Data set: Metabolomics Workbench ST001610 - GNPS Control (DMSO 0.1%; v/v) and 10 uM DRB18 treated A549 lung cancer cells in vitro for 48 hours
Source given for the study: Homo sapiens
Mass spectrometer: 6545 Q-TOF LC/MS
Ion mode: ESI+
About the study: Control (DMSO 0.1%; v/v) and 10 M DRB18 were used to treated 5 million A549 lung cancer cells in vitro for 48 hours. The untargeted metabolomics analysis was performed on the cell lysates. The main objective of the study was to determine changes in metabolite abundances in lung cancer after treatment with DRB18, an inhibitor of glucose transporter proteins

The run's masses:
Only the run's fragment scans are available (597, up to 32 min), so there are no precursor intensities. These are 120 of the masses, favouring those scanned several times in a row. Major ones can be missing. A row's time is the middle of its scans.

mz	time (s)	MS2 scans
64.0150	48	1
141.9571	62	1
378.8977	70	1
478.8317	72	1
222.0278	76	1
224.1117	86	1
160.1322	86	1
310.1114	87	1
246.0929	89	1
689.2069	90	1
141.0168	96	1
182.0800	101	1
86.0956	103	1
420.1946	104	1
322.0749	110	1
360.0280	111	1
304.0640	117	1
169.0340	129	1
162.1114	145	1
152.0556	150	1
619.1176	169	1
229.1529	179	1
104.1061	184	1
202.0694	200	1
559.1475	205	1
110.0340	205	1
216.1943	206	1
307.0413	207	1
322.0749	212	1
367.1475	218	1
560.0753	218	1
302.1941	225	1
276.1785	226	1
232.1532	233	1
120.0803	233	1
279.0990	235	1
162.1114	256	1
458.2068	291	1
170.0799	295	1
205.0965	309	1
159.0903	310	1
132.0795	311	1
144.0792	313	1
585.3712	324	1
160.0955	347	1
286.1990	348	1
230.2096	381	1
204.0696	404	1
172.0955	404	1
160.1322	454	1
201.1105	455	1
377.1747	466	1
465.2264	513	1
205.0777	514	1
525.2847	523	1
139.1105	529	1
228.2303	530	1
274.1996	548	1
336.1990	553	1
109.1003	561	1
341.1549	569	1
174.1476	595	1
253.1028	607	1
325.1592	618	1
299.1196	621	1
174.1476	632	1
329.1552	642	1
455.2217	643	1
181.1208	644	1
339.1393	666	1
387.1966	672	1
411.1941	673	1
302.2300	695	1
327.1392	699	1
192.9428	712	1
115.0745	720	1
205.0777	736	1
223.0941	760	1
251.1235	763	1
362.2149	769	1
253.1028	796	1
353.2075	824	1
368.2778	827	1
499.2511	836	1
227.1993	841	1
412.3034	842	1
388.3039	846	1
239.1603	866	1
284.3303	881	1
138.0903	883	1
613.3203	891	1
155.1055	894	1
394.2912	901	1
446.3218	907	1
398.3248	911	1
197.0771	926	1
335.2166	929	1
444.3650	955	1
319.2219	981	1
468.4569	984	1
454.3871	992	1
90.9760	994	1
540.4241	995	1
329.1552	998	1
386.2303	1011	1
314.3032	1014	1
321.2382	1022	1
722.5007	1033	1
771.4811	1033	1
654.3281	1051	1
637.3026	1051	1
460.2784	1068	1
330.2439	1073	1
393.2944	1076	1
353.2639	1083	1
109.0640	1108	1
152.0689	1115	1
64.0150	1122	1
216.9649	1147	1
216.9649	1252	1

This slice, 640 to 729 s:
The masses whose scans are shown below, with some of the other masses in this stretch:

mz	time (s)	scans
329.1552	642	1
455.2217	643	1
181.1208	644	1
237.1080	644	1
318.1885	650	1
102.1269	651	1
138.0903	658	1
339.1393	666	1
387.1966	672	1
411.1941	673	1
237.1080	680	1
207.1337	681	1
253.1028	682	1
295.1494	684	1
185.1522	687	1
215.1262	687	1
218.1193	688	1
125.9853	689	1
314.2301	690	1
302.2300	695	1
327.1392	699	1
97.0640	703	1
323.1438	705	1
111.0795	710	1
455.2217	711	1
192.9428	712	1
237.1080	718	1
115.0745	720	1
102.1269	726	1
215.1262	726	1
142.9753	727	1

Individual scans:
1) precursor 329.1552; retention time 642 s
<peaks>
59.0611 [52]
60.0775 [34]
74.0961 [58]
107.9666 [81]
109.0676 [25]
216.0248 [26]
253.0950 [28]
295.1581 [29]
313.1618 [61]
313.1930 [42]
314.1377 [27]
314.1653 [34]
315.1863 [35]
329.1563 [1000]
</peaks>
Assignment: By mass alone: 74.0961 C4H12N+, 59.0611 C2H7N2+.

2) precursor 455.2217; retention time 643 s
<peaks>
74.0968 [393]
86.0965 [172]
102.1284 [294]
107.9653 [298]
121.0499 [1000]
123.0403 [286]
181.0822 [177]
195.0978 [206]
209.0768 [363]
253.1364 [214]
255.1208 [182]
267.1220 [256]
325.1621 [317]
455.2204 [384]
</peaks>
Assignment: By mass alone: 102.1284 C6H16N+, 86.0965 C5H12N+, 74.0968 C4H12N+.

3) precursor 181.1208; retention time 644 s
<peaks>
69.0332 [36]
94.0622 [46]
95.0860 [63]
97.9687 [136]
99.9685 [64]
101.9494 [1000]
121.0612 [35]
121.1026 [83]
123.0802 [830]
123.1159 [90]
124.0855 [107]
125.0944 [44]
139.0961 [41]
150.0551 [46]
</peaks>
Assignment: By mass alone: 123.1159 C9H15+, 95.0860 C7H11+.

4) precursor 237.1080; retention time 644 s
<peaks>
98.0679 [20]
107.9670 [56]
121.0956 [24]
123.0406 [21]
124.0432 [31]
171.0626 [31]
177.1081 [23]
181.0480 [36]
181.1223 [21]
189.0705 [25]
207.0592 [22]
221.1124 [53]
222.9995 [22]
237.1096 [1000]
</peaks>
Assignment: Tentative composition C11H18NaO4+. This spectrum alone may not be enough to confirm it.

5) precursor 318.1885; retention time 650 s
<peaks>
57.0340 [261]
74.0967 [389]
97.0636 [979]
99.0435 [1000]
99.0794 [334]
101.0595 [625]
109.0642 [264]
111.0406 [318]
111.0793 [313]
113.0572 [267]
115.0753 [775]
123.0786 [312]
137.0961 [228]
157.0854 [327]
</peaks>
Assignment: Tentative composition C15H28NO6+.
Assigned peaks: 57.0340 C3H5O+; 74.0967 C4H12N+; 97.0636 C6H9O+; 99.0435 C5H7O2+; 99.0794 C6H11O+; 101.0595 C5H9O2+; 109.0642 C7H9O+; 111.0793 C7H11O+; 115.0753 C6H11O2+; 137.0961 C9H13O+; 157.0854 C8H13O3+

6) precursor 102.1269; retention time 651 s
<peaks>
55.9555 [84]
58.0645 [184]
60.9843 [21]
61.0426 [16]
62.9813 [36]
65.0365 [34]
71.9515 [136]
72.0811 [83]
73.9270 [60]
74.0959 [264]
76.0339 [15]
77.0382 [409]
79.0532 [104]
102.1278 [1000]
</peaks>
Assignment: C6H16N+; most likely C6H15N as [M+H]+. No structure assigned.

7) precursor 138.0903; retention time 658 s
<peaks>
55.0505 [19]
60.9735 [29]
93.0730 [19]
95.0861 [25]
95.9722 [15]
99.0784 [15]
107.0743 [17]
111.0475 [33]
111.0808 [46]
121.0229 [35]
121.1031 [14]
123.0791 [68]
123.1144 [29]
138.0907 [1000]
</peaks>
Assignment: Ion formula C8H12NO+; adduct and structure open.

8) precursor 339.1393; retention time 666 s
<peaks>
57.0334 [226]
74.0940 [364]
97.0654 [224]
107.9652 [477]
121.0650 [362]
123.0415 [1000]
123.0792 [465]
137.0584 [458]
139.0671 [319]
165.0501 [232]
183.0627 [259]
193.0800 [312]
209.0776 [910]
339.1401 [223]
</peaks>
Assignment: By mass alone: 121.0650 C8H9O+, 97.0654 C6H9O+, 57.0334 C3H5O+.

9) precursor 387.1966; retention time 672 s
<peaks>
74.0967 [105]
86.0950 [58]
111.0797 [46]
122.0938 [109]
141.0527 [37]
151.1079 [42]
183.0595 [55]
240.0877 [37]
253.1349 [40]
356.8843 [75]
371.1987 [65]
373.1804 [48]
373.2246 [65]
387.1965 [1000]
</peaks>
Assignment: By mass alone: 74.0967 C4H12N+.

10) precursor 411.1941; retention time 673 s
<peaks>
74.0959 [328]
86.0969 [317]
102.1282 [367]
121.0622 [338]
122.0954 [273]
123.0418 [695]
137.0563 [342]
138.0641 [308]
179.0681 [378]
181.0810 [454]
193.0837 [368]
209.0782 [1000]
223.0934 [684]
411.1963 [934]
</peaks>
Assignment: By mass alone: 122.0954 C8H12N+, 102.1282 C6H16N+, 86.0969 C5H12N+, 74.0959 C4H12N+.

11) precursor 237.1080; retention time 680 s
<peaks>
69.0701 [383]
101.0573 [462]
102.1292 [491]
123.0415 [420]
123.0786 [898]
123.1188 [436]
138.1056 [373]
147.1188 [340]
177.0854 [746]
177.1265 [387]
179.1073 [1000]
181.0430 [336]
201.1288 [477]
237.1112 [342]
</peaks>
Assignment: Tentative composition C11H18NaO4+.

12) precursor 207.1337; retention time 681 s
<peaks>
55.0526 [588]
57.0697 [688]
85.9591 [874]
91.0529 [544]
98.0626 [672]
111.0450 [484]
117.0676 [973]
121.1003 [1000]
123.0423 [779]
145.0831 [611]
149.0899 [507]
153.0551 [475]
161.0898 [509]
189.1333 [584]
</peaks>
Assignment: By mass alone: 57.0697 C4H9+.

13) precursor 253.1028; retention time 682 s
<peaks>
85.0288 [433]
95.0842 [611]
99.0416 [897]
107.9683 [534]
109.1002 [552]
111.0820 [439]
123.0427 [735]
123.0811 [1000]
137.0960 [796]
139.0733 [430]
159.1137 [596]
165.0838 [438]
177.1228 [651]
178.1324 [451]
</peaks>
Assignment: By mass alone: 137.0960 C9H13O+, 123.0811 C8H11O+, 109.1002 C8H13+, 85.0288 C4H5O2+.

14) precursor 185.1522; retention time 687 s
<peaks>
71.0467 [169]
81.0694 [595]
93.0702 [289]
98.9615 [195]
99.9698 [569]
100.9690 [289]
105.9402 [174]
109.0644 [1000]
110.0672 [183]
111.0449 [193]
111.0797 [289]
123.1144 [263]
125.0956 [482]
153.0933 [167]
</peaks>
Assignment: C11H21O2+; most likely C11H20O2 as [M+H]+. No structure assigned. Some main peaks are unassigned, so the spectrum may be mixed.

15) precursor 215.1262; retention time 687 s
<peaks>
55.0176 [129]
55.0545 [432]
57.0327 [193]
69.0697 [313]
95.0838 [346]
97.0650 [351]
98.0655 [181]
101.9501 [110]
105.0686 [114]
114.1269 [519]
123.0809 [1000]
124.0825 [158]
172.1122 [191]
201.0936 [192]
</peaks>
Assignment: Tentative composition C11H19O4+.
Assigned peaks: 55.0176 C3H3O+; 55.0545 C4H7+; 57.0327 C3H5O+; 69.0697 C5H9+; 97.0650 C6H9O+; 105.0686 C8H9+; 123.0809 C8H11O+ (loss of C3H8O3)
Structure candidates for C11H18O4 [M+H]+, most likely first: dimethyl 2-(4-methylpent-3-enyl)propanedioate, COC(=O)C(CCC=C(C)C)C(=O)OC 0.08; dimethyl 2-(4-methylpent-4-enyl)propanedioate, C=C(C)CCCC(C(=O)OC)C(=O)OC 0.04; none of these 0.88

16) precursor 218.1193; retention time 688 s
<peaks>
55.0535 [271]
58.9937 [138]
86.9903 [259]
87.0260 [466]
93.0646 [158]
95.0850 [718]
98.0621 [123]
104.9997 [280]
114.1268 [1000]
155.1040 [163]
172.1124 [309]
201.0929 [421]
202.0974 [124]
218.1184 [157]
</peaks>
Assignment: C10H20NO2S+; most likely C10H19NO2S as [M+H]+. No structure assigned.
Assigned peaks: 55.0535 C4H7+; 58.9937 C2H3S+; 86.9903 C3H3OS+; 87.0260 C4H7S+; 95.0850 C7H11+; 104.9997 C3H5O2S+; 114.1268 C7H16N+; 201.0929 C10H17O2S+ (loss of NH3); 218.1184 C10H20NO2S+ (precursor)
Structure candidates for C10H19NO2S [M+H]+, most likely first: 2-hexyl-1,3-thiazolidine-4-carboxylic acid, CCCCCCC1NC(C(=O)O)CS1 0.38; none of these 0.62

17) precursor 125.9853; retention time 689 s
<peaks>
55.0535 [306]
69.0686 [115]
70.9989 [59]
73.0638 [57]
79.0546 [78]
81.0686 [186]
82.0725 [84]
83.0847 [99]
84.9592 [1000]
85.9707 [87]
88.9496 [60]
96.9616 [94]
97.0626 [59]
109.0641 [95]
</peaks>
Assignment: No annotation.

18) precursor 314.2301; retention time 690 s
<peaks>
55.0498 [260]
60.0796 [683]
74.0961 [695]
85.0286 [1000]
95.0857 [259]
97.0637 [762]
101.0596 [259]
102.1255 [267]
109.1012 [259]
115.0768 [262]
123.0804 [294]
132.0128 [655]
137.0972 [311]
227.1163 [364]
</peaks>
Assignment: acylcarnitine; CAR 10:1; C17H31NO4; [M+H]+.
Assigned peaks: 60.0796 C3H10N+; 74.0961 C4H12N+; 85.0286 C4H5O2+; 95.0857 C7H11+; 97.0637 C6H9O+; 101.0596 C5H9O2+; 109.1012 C8H13+; 123.0804 C8H11O+

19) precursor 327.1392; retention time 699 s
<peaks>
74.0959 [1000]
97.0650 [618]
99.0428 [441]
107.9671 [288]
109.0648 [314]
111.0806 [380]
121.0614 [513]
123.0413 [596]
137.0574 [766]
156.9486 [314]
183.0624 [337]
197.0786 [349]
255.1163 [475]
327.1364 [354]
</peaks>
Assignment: Tentative composition C14H24NaO7+. This spectrum alone may not be enough to confirm it.
Assigned peaks: 97.0650 C6H9O+; 99.0428 C5H7O2+; 109.0648 C7H9O+; 111.0806 C7H11O+; 121.0614 C6H10NaO+; 123.0413 C5H8NaO2+; 137.0574 C6H10NaO2+; 183.0624 C7H12NaO4+; 197.0786 C8H14NaO4+; 327.1364 C14H24NaO7+ (precursor)

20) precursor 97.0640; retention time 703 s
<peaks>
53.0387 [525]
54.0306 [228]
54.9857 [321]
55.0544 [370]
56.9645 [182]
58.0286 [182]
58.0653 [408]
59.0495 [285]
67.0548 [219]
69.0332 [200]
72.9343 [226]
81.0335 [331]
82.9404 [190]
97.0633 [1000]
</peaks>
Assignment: C6H9O+; most likely C6H8O as [M+H]+. No structure assigned.

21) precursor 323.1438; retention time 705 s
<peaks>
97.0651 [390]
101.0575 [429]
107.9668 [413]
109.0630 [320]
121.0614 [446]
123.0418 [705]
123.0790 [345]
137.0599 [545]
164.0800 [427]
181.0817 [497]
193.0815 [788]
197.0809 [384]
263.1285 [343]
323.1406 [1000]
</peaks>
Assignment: By mass alone: 97.0651 C6H9O+.

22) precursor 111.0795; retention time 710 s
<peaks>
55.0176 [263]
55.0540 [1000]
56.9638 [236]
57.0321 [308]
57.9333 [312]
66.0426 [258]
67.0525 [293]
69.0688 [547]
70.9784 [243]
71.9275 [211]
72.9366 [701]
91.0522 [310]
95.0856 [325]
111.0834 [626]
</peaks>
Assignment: Precursor loses C2H2O to 69.0688, C4H8 to 55.0176. By mass alone: 95.0856 C7H11+, 69.0688 C5H9+, 55.0540 C4H7+, 55.0176 C3H3O+.

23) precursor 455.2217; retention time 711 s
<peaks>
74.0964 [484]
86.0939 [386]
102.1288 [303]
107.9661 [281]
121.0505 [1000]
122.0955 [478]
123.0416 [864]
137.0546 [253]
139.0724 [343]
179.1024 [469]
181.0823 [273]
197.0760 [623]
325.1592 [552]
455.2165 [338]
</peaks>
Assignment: By mass alone: 122.0955 C8H12N+, 74.0964 C4H12N+.

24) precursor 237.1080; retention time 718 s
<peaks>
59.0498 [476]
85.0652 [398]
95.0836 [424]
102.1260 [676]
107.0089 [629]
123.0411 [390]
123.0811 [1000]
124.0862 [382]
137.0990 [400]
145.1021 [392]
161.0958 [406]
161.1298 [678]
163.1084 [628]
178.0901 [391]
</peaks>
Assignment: Tentative composition C11H18NaO4+. This spectrum alone may not be enough to confirm it.
Assigned peaks: 59.0498 C3H7O+; 85.0652 C5H9O+; 107.0089 C4H4NaO2+; 123.0411 C5H8NaO2+; 123.0811 C8H11O+; 161.0958 C11H13O+; 163.1084 C9H16NaO+ (loss of C2H2O3)

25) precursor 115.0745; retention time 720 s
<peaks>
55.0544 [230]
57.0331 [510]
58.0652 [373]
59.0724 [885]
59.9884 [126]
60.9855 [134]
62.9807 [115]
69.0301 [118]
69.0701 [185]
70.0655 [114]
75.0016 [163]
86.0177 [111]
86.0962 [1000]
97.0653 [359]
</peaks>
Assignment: Precursor loses H2O to 97.0653, CH2O2 to 69.0701, C2H4O2 to 55.0544. By mass alone: 97.0653 C6H9O+, 70.0655 C4H8N+, 69.0701 C5H9+, 58.0652 C3H8N+, 57.0331 C3H5O+, 55.0544 C4H7+.

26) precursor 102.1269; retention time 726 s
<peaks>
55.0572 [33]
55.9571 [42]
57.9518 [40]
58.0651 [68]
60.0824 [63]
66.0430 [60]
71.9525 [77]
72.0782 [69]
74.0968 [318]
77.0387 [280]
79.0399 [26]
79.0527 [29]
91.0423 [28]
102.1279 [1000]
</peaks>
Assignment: Tentative composition C6H16N+. This spectrum alone may not be enough to confirm it.

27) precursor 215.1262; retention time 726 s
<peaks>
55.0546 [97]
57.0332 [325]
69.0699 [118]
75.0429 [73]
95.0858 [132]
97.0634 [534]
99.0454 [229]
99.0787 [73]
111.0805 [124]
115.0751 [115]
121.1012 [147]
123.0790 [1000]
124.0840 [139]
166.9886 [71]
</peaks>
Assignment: C11H19O4+; most likely C11H18O4 as [M+H]+. No structure assigned.
Assigned peaks: 55.0546 C4H7+; 57.0332 C3H5O+; 69.0699 C5H9+; 75.0429 C3H7O2+; 95.0858 C7H11+; 97.0634 C6H9O+; 111.0805 C7H11O+; 115.0751 C6H11O2+; 121.1012 C9H13+ (loss of C2H6O4); 123.0790 C8H11O+ (loss of C3H8O3)

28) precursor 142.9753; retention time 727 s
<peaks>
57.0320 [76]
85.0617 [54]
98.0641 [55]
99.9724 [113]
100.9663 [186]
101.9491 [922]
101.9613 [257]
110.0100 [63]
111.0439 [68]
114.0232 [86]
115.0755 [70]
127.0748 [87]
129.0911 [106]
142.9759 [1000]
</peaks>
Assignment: No confident match or formula.

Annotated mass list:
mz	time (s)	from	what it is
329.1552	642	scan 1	no label
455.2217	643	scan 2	no label
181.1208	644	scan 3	no label
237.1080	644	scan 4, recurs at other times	tentatively C11H18NaO4+ (perhaps background, or a peak's tail)
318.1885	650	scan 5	tentatively C15H28NO6+
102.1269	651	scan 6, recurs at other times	probably C6H15N [M+H]+ (perhaps background, or a peak's tail)
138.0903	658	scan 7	probably C8H12NO+
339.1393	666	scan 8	no label
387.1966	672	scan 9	no label
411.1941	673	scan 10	no label
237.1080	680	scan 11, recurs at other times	tentatively C11H18NaO4+ (perhaps background, or a peak's tail)
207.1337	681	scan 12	no label
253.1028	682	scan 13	no label
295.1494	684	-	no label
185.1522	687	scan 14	probably C11H20O2 [M+H]+ (the spectrum may be mixed)
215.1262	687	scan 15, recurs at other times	tentatively C11H19O4+ (perhaps background, or a peak's tail)
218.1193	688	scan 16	probably C10H19NO2S [M+H]+
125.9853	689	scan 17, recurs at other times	no label (perhaps background, or a peak's tail)
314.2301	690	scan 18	CAR 10:1, C17H31NO4 [M+H]+
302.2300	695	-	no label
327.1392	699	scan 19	tentatively C14H24NaO7+
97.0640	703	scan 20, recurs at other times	probably C6H8O [M+H]+ (perhaps background, or a peak's tail)
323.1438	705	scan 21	no label
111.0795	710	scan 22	no label
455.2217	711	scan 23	no label
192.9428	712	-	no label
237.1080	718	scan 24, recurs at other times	tentatively C11H18NaO4+ (perhaps background, or a peak's tail)
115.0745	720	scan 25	no label
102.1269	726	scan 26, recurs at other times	tentatively C6H16N+ (perhaps background, or a peak's tail)
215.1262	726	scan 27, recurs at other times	probably C11H18O4 [M+H]+ (perhaps background, or a peak's tail)
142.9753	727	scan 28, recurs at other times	no label (perhaps background, or a peak's tail)